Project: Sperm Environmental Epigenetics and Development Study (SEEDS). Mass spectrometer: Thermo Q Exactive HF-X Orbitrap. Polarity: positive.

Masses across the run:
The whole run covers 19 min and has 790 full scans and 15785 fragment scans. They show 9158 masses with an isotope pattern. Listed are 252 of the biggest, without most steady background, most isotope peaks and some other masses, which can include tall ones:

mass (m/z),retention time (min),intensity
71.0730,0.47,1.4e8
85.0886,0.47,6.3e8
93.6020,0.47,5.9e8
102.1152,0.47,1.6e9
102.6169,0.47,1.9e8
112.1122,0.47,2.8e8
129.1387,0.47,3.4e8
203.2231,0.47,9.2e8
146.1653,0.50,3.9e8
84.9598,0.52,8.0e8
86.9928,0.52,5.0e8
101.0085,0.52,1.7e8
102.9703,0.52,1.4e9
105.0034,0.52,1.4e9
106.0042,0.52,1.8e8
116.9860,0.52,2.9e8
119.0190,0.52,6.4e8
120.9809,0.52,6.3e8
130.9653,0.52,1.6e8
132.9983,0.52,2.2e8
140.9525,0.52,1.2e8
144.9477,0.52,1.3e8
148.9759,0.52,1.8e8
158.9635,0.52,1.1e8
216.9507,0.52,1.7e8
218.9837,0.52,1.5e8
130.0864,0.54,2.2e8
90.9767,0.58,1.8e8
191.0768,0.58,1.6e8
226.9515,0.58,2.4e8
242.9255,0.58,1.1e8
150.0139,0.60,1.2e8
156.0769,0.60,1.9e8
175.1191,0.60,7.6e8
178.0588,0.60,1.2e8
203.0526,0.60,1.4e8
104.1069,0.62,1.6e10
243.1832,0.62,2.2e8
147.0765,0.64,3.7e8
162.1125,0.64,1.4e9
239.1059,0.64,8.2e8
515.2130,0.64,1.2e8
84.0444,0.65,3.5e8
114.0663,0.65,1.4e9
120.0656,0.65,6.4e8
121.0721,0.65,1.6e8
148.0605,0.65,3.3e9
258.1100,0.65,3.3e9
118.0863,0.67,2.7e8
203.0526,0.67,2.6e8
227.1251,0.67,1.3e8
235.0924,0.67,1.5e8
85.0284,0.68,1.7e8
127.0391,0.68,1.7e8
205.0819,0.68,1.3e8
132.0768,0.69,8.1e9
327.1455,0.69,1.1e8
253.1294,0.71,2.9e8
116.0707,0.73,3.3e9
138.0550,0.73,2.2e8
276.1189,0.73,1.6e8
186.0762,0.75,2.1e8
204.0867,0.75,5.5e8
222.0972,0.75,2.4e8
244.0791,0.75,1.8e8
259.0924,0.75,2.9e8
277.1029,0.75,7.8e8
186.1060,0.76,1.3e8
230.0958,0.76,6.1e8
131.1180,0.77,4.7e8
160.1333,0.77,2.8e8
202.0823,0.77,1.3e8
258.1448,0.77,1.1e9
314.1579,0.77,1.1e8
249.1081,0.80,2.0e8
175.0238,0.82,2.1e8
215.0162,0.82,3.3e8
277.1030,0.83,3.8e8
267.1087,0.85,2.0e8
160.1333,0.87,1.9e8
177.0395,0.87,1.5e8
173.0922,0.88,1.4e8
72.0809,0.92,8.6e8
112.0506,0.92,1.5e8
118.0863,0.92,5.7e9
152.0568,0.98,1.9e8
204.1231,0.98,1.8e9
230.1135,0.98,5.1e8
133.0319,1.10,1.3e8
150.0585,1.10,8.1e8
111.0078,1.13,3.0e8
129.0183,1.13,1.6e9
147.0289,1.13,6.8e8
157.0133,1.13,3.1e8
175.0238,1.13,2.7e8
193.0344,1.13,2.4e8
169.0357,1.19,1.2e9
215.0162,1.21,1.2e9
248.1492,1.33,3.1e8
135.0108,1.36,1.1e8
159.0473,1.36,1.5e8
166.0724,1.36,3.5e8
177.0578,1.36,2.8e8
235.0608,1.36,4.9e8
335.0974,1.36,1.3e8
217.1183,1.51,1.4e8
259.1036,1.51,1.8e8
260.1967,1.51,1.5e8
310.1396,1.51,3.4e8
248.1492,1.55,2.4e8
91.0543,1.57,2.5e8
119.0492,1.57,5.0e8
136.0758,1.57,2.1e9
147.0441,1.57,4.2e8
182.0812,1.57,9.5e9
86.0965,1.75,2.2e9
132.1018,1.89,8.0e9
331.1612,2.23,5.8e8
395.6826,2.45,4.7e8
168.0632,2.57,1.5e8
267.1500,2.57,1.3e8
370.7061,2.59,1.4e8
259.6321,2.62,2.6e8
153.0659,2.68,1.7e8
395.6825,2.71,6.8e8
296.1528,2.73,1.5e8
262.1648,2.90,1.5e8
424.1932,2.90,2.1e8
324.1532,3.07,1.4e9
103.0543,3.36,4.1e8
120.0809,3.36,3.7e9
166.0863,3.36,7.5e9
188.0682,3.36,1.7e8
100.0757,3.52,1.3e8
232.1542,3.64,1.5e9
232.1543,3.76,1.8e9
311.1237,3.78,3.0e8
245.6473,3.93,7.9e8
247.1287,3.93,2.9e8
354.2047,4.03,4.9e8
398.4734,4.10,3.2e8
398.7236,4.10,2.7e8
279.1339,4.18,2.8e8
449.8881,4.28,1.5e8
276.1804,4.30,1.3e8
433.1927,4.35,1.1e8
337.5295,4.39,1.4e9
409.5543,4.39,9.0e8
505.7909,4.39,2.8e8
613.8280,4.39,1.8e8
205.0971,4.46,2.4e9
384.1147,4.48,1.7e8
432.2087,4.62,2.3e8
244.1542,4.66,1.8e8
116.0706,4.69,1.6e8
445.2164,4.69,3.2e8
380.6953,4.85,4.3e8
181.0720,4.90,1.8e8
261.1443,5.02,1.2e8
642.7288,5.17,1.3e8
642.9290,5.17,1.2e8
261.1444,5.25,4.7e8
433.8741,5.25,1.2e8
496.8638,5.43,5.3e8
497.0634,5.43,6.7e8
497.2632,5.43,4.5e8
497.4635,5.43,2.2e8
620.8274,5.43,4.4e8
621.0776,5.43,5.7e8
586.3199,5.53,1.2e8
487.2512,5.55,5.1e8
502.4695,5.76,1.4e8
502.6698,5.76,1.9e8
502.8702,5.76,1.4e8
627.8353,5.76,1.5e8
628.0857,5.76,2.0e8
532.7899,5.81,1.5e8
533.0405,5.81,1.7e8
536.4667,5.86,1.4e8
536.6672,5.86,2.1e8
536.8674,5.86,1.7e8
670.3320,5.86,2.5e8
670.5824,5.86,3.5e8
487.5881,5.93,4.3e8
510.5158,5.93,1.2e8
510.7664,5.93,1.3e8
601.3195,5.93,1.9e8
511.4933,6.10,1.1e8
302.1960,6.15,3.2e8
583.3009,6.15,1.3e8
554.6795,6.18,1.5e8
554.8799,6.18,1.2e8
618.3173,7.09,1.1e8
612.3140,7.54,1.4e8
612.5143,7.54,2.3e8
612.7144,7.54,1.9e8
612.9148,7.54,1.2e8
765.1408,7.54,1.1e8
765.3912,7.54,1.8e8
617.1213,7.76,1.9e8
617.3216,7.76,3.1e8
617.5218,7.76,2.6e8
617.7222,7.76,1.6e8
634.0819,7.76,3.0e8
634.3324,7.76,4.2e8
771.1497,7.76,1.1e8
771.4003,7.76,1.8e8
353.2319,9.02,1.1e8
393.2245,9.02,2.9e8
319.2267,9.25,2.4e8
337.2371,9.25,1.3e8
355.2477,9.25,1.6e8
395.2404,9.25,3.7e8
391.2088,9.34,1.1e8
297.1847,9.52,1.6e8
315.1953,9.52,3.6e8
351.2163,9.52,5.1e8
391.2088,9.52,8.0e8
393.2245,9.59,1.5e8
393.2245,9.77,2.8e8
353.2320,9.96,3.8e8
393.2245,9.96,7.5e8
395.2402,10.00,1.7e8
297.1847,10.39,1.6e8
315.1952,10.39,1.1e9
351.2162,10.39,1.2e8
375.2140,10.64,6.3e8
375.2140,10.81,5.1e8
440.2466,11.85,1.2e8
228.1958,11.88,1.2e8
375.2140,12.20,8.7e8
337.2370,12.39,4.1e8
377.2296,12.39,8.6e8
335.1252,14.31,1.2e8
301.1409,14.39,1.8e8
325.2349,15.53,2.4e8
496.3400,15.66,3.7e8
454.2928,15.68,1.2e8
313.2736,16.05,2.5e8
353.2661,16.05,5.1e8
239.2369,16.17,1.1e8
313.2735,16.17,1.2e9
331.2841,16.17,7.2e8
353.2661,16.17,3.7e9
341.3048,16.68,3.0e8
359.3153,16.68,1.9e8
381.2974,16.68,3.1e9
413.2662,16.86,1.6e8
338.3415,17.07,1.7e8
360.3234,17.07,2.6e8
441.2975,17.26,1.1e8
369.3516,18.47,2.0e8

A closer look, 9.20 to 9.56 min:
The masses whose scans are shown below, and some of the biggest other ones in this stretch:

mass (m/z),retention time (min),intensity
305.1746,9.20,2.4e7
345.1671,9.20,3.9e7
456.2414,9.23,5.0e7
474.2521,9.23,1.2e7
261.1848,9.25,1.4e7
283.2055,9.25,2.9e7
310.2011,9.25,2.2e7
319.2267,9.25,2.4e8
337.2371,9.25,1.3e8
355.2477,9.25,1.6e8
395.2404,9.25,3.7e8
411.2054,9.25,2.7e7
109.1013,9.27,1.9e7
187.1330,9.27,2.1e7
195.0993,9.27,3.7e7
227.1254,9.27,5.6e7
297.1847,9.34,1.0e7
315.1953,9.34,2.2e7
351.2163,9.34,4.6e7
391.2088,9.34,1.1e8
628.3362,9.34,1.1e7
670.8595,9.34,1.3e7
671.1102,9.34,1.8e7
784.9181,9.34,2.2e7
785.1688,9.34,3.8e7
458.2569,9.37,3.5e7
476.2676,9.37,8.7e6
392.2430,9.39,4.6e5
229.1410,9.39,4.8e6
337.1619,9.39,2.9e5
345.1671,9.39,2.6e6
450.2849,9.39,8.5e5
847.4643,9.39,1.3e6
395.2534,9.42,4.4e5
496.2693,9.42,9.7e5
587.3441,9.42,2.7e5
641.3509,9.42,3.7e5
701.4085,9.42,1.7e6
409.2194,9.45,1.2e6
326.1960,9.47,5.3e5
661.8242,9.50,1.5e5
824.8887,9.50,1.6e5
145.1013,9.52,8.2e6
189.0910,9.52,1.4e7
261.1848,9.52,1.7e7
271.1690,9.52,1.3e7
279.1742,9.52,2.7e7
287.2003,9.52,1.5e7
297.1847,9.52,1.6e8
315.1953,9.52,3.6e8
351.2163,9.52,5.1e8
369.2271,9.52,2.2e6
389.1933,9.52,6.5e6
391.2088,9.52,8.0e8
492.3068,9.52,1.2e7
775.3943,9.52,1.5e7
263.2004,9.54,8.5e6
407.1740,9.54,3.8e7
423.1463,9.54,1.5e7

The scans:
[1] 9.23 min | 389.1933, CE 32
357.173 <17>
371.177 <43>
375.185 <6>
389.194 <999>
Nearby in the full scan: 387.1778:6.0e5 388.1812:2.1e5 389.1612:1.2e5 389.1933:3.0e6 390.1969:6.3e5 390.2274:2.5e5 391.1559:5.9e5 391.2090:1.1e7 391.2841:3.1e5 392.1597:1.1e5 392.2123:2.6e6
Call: Ion formula probably C20H30NaO6+.

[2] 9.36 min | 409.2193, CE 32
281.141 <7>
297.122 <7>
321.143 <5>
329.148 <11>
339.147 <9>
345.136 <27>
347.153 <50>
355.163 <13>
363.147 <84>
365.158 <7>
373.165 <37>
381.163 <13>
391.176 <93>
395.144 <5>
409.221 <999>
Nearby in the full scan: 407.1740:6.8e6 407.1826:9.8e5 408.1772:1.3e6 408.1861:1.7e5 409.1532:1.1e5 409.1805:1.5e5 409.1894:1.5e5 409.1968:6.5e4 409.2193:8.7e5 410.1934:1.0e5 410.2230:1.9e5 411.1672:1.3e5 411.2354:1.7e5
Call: Ion formula probably C20H34NaO7+. Another ion of the same compound would help confirm this.

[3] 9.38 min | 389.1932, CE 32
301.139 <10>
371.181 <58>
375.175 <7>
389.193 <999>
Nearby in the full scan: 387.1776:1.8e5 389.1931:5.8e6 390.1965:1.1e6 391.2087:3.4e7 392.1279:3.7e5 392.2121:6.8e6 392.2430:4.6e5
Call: C20H30NaO6+; most likely C20H30O6 as [M+Na]+. No structure assigned.

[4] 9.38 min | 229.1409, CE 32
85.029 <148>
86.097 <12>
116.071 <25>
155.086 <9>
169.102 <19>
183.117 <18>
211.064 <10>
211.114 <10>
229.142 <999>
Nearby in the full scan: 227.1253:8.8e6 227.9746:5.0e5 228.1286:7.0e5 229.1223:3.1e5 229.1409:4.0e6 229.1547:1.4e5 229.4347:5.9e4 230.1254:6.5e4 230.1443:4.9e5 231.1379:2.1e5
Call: Ion formula probably C16H19O+. What was isolated is the M+2 isotope of that ion.

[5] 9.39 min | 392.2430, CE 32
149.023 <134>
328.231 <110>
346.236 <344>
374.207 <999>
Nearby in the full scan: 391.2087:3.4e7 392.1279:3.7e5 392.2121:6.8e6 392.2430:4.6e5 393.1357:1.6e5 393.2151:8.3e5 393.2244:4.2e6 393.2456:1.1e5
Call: Ion formula probably C22H34NO5+. This scan alone may not settle the call. The spectrum may be mixed.

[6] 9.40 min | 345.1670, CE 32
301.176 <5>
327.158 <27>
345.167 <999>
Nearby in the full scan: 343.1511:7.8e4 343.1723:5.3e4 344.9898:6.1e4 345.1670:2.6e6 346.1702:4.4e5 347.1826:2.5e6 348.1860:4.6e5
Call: Ion formula probably C16H21N6O3+. Estimated probability 0.52.
Peaks: 301.176 C15H21N6O+; 327.158 C16H19N6O2+; 345.167 C16H21N6O3+ (precursor)

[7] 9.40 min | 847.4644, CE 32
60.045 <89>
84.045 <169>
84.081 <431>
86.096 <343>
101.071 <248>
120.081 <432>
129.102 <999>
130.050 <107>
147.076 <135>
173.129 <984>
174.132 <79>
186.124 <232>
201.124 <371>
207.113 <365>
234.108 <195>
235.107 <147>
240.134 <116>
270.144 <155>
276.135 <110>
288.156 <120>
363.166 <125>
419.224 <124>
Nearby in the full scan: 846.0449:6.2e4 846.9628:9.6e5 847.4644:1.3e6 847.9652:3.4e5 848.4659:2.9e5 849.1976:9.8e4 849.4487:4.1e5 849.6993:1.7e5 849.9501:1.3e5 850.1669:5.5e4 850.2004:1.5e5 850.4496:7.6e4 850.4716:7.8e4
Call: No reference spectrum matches. Formula: undetermined. By mass alone: 173.129 C8H17N2O2+, 147.076 C5H11N2O3+, 130.050 C5H8NO3+, 129.102 C6H13N2O+, 120.081 C8H10N+, 101.071 C4H9N2O+, 86.096 C5H12N+, 84.081 C5H10N+, 84.045 C4H6NO+, 60.045 C2H6NO+.

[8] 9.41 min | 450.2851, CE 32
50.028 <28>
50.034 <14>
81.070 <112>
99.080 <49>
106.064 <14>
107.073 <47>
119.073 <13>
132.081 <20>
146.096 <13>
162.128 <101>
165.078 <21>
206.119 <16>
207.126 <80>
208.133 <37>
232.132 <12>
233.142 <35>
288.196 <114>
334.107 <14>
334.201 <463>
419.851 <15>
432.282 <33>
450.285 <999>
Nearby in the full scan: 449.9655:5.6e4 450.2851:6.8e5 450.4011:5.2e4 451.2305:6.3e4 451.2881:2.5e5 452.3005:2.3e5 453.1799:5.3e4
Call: Ion formula probably C25H40NO6+. Estimated probability 0.83.
Peaks: 81.070 C6H9+; 99.080 C6H11O+; 107.073 C7H9N+•; 132.081 C9H10N+; 162.128 C11H16N+; 207.126 C12H17NO2+•; 208.133 C12H18NO2+; 288.196 C18H26NO2+; 334.201 C19H28NO4+; 450.285 C25H40NO6+ (precursor)

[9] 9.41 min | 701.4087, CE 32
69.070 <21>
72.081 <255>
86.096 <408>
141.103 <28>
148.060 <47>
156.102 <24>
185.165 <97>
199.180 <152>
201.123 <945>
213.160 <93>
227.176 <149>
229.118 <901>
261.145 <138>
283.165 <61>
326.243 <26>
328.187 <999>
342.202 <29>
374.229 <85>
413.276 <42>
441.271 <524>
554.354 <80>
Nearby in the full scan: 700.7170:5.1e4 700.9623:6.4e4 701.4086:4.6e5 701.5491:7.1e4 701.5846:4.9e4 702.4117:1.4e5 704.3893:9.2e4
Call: C32H57N6O11+; most likely C32H56N6O11 as [M+H]+. No structure assigned. Estimated probability 0.99.
Peaks: 72.081 C4H10N+; 86.096 C5H12N+; 148.060 C5H10NO4+; 185.165 C10H21N2O+; 199.180 C11H23N2O+; 201.123 C9H17N2O3+; 213.160 C11H21N2O2+; 227.176 C12H23N2O2+; 229.118 C10H17N2O4+; 261.145 C11H21N2O5+; 283.165 C14H23N2O4+; 328.187 C15H26N3O5+; 374.229 C17H32N3O6+

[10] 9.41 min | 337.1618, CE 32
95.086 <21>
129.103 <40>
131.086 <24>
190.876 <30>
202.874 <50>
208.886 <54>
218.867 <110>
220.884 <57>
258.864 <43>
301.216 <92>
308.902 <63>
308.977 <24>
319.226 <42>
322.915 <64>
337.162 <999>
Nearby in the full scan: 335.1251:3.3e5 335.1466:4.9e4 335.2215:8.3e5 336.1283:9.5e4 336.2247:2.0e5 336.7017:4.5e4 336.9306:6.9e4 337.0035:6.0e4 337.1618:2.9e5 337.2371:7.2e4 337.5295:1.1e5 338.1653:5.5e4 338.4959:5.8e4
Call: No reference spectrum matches. Formula: undetermined. By mass alone: 131.086 C10H11+, 129.103 C6H13N2O+, 95.086 C7H11+. The spectrum may be mixed.

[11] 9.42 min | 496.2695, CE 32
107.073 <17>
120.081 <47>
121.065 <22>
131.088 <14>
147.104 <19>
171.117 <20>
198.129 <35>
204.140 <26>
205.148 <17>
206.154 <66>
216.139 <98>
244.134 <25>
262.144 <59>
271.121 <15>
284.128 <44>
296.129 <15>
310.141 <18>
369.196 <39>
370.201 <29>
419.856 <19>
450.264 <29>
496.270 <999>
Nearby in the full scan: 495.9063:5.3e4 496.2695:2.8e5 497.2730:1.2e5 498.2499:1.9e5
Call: Ion formula probably C29H38NO6+. Estimated probability 0.81.
Peaks: 107.073 C7H9N+•; 120.081 C8H10N+; 121.065 C8H9O+; 147.104 C10H13N+•; 171.117 C13H15+; 206.154 C13H20NO+; 216.139 C14H18NO+; 262.144 C15H20NO3+; 271.121 C16H17NO3+•; 284.128 C17H18NO3+; 296.129 C18H18NO3+; 310.141 C16H22O6+•; 370.201 C22H28NO4+; 450.264 C28H36NO4+; 496.270 C29H38NO6+ (precursor)

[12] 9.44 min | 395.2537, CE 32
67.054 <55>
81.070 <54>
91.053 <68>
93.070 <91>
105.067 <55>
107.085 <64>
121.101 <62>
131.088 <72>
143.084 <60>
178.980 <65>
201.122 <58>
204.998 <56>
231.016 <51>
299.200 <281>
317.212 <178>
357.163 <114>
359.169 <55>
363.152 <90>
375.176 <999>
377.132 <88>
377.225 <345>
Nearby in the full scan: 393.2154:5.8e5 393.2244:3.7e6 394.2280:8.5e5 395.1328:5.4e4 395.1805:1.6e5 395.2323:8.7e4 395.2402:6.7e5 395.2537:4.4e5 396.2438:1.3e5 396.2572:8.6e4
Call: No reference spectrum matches. Formula: undetermined. By mass alone: 121.101 C9H13+, 107.085 C8H11+, 93.070 C7H9+, 81.070 C6H9+, 67.054 C5H7+. The spectrum may be mixed.

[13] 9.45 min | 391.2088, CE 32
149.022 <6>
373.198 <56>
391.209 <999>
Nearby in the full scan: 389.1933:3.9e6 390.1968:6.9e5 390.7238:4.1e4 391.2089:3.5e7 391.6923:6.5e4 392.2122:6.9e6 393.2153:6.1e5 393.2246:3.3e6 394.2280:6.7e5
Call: Composition C20H32NaO6+; not identified further. Estimated probability 1.00.
Possible structures for C20H32O6 [M+Na]+ (probability): 19(R)-hydroxy Prostaglandin E2, CC(O)CCCC(O)C=CC1C(O)CC(=O)C1CC=CCCCC(=O)O: 0.05; 20-hydroxy-PGE2 (LMFA03010014), O=C(O)CCCC=CCC1C(=O)CC(O)C1C=CC(O)CCCCCO: 0.04; 15S-hydroperoxy-PGE2, CCCCCC(C=CC1C(O)CC(=O)C1CC=CCCCC(=O)O)OO: 0.03; something else: 0.88
Peaks: 149.022 C8H5O3+; 373.198 C20H30NaO5+; 391.209 C20H32NaO6+ (precursor)

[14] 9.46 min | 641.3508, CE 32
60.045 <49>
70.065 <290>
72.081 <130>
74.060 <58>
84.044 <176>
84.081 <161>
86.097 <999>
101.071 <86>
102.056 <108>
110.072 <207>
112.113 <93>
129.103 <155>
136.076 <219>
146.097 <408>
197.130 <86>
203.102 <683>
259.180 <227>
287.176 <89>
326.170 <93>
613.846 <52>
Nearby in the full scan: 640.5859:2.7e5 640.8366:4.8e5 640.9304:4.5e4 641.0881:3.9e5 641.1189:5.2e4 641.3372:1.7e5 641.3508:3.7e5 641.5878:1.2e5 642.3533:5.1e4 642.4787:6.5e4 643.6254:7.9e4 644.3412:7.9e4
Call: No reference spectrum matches. Formula: undetermined. By mass alone: 136.076 C8H10NO+, 112.113 C7H14N+, 110.072 C5H8N3+, 102.056 C4H8NO2+, 101.071 C4H9N2O+, 86.097 C5H12N+, 84.081 C5H10N+, 84.044 C4H6NO+, 74.060 C3H8NO+, 72.081 C4H10N+, 70.065 C4H8N+. The spectrum may be mixed.

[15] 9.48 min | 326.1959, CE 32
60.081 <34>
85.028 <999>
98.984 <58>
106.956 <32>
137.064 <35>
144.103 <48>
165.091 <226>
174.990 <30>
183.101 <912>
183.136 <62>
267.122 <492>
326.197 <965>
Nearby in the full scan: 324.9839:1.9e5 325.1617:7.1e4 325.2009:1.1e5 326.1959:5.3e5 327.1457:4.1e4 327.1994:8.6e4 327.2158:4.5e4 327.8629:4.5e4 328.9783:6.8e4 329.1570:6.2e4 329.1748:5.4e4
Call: Fragments are those of a acylcarnitine. Mass fits CAR 10:3;O, C17H27NO5, as [M+H]+.
Peaks: 85.028 C4H5O2+; 144.103 C7H14NO2+; 165.091 C10H13O2+; 183.101 C10H15O3+; 267.122 C14H19O5+; 326.197 C17H28NO5+ (precursor)

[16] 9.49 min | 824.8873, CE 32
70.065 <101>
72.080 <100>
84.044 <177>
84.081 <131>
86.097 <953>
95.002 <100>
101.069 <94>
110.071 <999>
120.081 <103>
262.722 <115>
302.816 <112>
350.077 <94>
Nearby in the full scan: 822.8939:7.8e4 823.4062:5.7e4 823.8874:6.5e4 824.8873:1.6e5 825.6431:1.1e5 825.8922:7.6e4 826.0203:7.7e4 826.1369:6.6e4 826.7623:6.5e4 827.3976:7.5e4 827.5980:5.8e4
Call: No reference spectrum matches. Formula: undetermined. By mass alone: 120.081 C8H10N+, 110.071 C5H8N3+, 86.097 C5H12N+, 84.081 C5H10N+, 84.044 C4H6NO+, 72.080 C4H10N+, 70.065 C4H8N+.

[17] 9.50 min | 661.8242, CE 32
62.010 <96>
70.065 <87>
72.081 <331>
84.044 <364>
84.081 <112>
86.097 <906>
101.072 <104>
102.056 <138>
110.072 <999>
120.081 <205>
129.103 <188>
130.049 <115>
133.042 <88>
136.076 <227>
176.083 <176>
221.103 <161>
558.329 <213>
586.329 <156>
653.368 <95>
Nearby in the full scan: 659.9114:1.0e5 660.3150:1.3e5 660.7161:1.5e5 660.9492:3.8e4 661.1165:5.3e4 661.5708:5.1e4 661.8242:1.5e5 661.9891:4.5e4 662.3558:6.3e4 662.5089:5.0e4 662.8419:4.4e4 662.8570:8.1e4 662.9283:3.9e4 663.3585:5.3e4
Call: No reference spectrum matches. Formula: undetermined. By mass alone: 136.076 C8H10NO+, 120.081 C8H10N+, 110.072 C5H8N3+, 102.056 C4H8NO2+, 86.097 C5H12N+, 84.081 C5H10N+, 84.044 C4H6NO+, 72.081 C4H10N+, 70.065 C4H8N+. The spectrum may be mixed.

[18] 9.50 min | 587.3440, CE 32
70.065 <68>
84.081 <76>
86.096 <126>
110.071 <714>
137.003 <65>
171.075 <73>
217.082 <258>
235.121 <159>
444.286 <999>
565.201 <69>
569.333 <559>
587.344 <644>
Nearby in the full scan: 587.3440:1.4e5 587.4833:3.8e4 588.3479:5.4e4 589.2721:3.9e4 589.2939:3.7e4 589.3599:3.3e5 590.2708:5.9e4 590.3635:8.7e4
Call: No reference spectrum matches. Tentative formulas, best first: C31H47N4O7+, score 0.51. Top candidate: [M+H]+ of C31H46N4O7. Assuming C31H47N4O7+: assigned product ions: 569.333 C31H45N4O6+, 444.286 C25H38N3O4+, 217.082 C8H13N2O5+, 110.071 C5H8N3+, 86.096 C5H12N+, 84.081 C5H10N+, 70.065 C4H8N+. Precursor loses H2O to 569.333.

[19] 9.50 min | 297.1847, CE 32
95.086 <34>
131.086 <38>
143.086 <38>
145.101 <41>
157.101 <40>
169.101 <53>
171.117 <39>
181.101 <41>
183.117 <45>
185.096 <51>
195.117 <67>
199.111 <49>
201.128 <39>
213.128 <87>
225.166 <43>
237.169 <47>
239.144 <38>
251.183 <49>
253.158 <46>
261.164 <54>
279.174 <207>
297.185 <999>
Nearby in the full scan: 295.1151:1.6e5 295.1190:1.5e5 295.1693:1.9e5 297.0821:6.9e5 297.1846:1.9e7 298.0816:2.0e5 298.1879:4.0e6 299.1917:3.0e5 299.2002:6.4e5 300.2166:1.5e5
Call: Composition C20H25O2+; not identified further. Estimated probability 1.00.
Peaks: 95.086 C7H11+; 131.086 C10H11+; 143.086 C11H11+; 145.101 C11H13+; 157.101 C12H13+; 169.101 C13H13+; 171.117 C13H15+; 181.101 C14H13+; 183.117 C14H15+; 185.096 C13H13O+; 195.117 C15H15+; 199.111 C14H15O+; 201.128 C14H17O+; 213.128 C15H17O+; 239.144 C17H19O+; 253.158 C18H21O+; 261.164 C20H21+; 279.174 C20H23O+; 297.185 C20H25O2+ (precursor)

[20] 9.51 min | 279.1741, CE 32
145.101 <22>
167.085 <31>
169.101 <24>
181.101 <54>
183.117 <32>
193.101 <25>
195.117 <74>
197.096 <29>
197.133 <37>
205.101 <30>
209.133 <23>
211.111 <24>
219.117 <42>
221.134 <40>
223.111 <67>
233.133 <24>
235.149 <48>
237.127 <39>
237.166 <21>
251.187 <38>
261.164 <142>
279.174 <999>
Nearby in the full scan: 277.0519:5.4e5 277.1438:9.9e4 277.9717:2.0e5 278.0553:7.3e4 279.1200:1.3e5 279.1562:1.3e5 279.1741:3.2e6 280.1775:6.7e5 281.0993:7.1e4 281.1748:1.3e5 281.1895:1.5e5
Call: Comes out with scan 19, whose fragments include this mass, so it may be a piece broken off in the ion source. Without that clue: Composition C20H23O+; not identified further. Estimated probability 0.97.
Peaks: 145.101 C11H13+; 167.085 C13H11+; 169.101 C13H13+; 181.101 C14H13+; 183.117 C14H15+; 193.101 C15H13+; 195.117 C15H15+; 197.096 C14H13O+; 197.133 C15H17+; 205.101 C16H13+; 209.133 C16H17+; 211.111 C15H15O+; 219.117 C17H15+; 221.134 C17H17+; 223.111 C16H15O+; 233.133 C18H17+; 235.149 C18H19+; 237.127 C17H17O+; 261.164 C20H21+; 279.174 C20H23O+ (precursor)

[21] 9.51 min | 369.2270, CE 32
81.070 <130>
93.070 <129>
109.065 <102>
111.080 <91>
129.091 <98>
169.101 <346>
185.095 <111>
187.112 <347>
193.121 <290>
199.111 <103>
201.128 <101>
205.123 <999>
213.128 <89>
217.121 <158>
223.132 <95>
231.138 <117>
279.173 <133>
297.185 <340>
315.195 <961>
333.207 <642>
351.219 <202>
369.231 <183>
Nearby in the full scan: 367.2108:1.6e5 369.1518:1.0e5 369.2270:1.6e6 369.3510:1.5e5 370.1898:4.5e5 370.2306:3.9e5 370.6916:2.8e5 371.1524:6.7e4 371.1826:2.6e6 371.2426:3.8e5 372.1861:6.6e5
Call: Composition C20H33O6+; not identified further. Estimated probability 0.96.
Peaks: 81.070 C6H9+; 93.070 C7H9+; 109.065 C7H9O+; 111.080 C7H11O+; 129.091 C7H13O2+; 169.101 C13H13+; 187.112 C13H15O+; 199.111 C14H15O+; 201.128 C14H17O+; 205.123 C13H17O2+; 223.132 C13H19O3+; 297.185 C20H25O2+; 315.195 C20H27O3+; 333.207 C20H29O4+; 369.231 C20H33O6+ (precursor)

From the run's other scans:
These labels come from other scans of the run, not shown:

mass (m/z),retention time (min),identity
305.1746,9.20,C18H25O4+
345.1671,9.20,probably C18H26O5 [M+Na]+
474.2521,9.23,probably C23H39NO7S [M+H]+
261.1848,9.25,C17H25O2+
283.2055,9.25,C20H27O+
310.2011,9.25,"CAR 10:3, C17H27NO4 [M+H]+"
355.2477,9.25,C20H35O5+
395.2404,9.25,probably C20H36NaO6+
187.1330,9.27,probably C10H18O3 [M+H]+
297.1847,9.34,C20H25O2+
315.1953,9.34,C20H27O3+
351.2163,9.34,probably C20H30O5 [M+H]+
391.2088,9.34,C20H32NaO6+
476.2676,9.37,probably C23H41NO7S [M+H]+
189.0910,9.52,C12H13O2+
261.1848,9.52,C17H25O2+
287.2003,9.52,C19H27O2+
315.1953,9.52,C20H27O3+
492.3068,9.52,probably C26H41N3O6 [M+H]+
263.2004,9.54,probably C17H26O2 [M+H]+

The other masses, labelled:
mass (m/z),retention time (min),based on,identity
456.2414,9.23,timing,probably [M+H-H2O]+ of the molecule that gives 474.2521 (C23H39NO7S)
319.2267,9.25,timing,probably [M+H-2H2O]+ of the molecule that gives 355.2477 (C20H34O5)
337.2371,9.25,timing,probably [M+H-H2O]+ of the molecule that gives 355.2477 (C20H34O5)
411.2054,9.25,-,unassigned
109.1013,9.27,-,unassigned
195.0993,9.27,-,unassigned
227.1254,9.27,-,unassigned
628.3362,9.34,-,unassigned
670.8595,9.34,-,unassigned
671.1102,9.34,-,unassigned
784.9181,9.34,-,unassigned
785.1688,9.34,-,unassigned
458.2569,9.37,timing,probably [M+H-H2O]+ of the molecule that gives 476.2676 (C23H41NO7S)
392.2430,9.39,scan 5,tentatively C22H34NO5+ (the spectrum may be mixed)
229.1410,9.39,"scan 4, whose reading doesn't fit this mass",unassigned
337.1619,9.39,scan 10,unassigned
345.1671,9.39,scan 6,tentatively C16H21N6O3+
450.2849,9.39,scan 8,tentatively C25H40NO6+
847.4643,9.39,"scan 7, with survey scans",probably an isotope peak of 846.9628
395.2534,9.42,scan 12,unassigned
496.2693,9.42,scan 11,tentatively C29H38NO6+
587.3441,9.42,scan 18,unassigned
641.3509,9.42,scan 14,unassigned
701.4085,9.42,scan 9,probably C32H56N6O11 [M+H]+
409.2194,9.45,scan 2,tentatively C20H34NaO7+
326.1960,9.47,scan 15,"CAR 10:3;O, C17H27NO5 [M+H]+"
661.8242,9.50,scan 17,unassigned
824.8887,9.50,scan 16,unassigned
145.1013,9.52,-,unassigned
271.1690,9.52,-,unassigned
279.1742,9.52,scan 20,C20H23O+
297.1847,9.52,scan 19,C20H25O2+
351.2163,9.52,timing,probably [M+H-H2O]+ of the molecule that gives 369.2271 (C20H32O6)
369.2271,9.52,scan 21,"C20H33O6+, which with 391.2088 and 351.2163 fits [M+H]+ of C20H32O6"
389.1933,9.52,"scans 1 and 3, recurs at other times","probably C20H30O6 [M+Na]+ (perhaps background, or a peak's tail)"
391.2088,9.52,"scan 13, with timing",probably [M+Na]+ of the molecule that gives 369.2271 (C20H32O6)
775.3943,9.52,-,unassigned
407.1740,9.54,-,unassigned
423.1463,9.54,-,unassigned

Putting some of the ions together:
- At 9.23 min, 2 masses probably come from one molecule, C23H39NO7S: 474.2521 [M+H]+ and 456.2414 [M+H-H2O]+.
- At 9.25 min, 3 masses probably come from one molecule, C20H34O5: 355.2477 [M+H]+, 337.2371 [M+H-H2O]+ and 319.2267 [M+H-2H2O]+.
- At 9.37 min, 2 masses probably come from one molecule, C23H41NO7S: 476.2676 [M+H]+ and 458.2569 [M+H-H2O]+.
- At 9.52 min, 3 masses probably come from one molecule, C20H32O6: 369.2271 [M+H]+, 391.2088 [M+Na]+ and 351.2163 [M+H-H2O]+.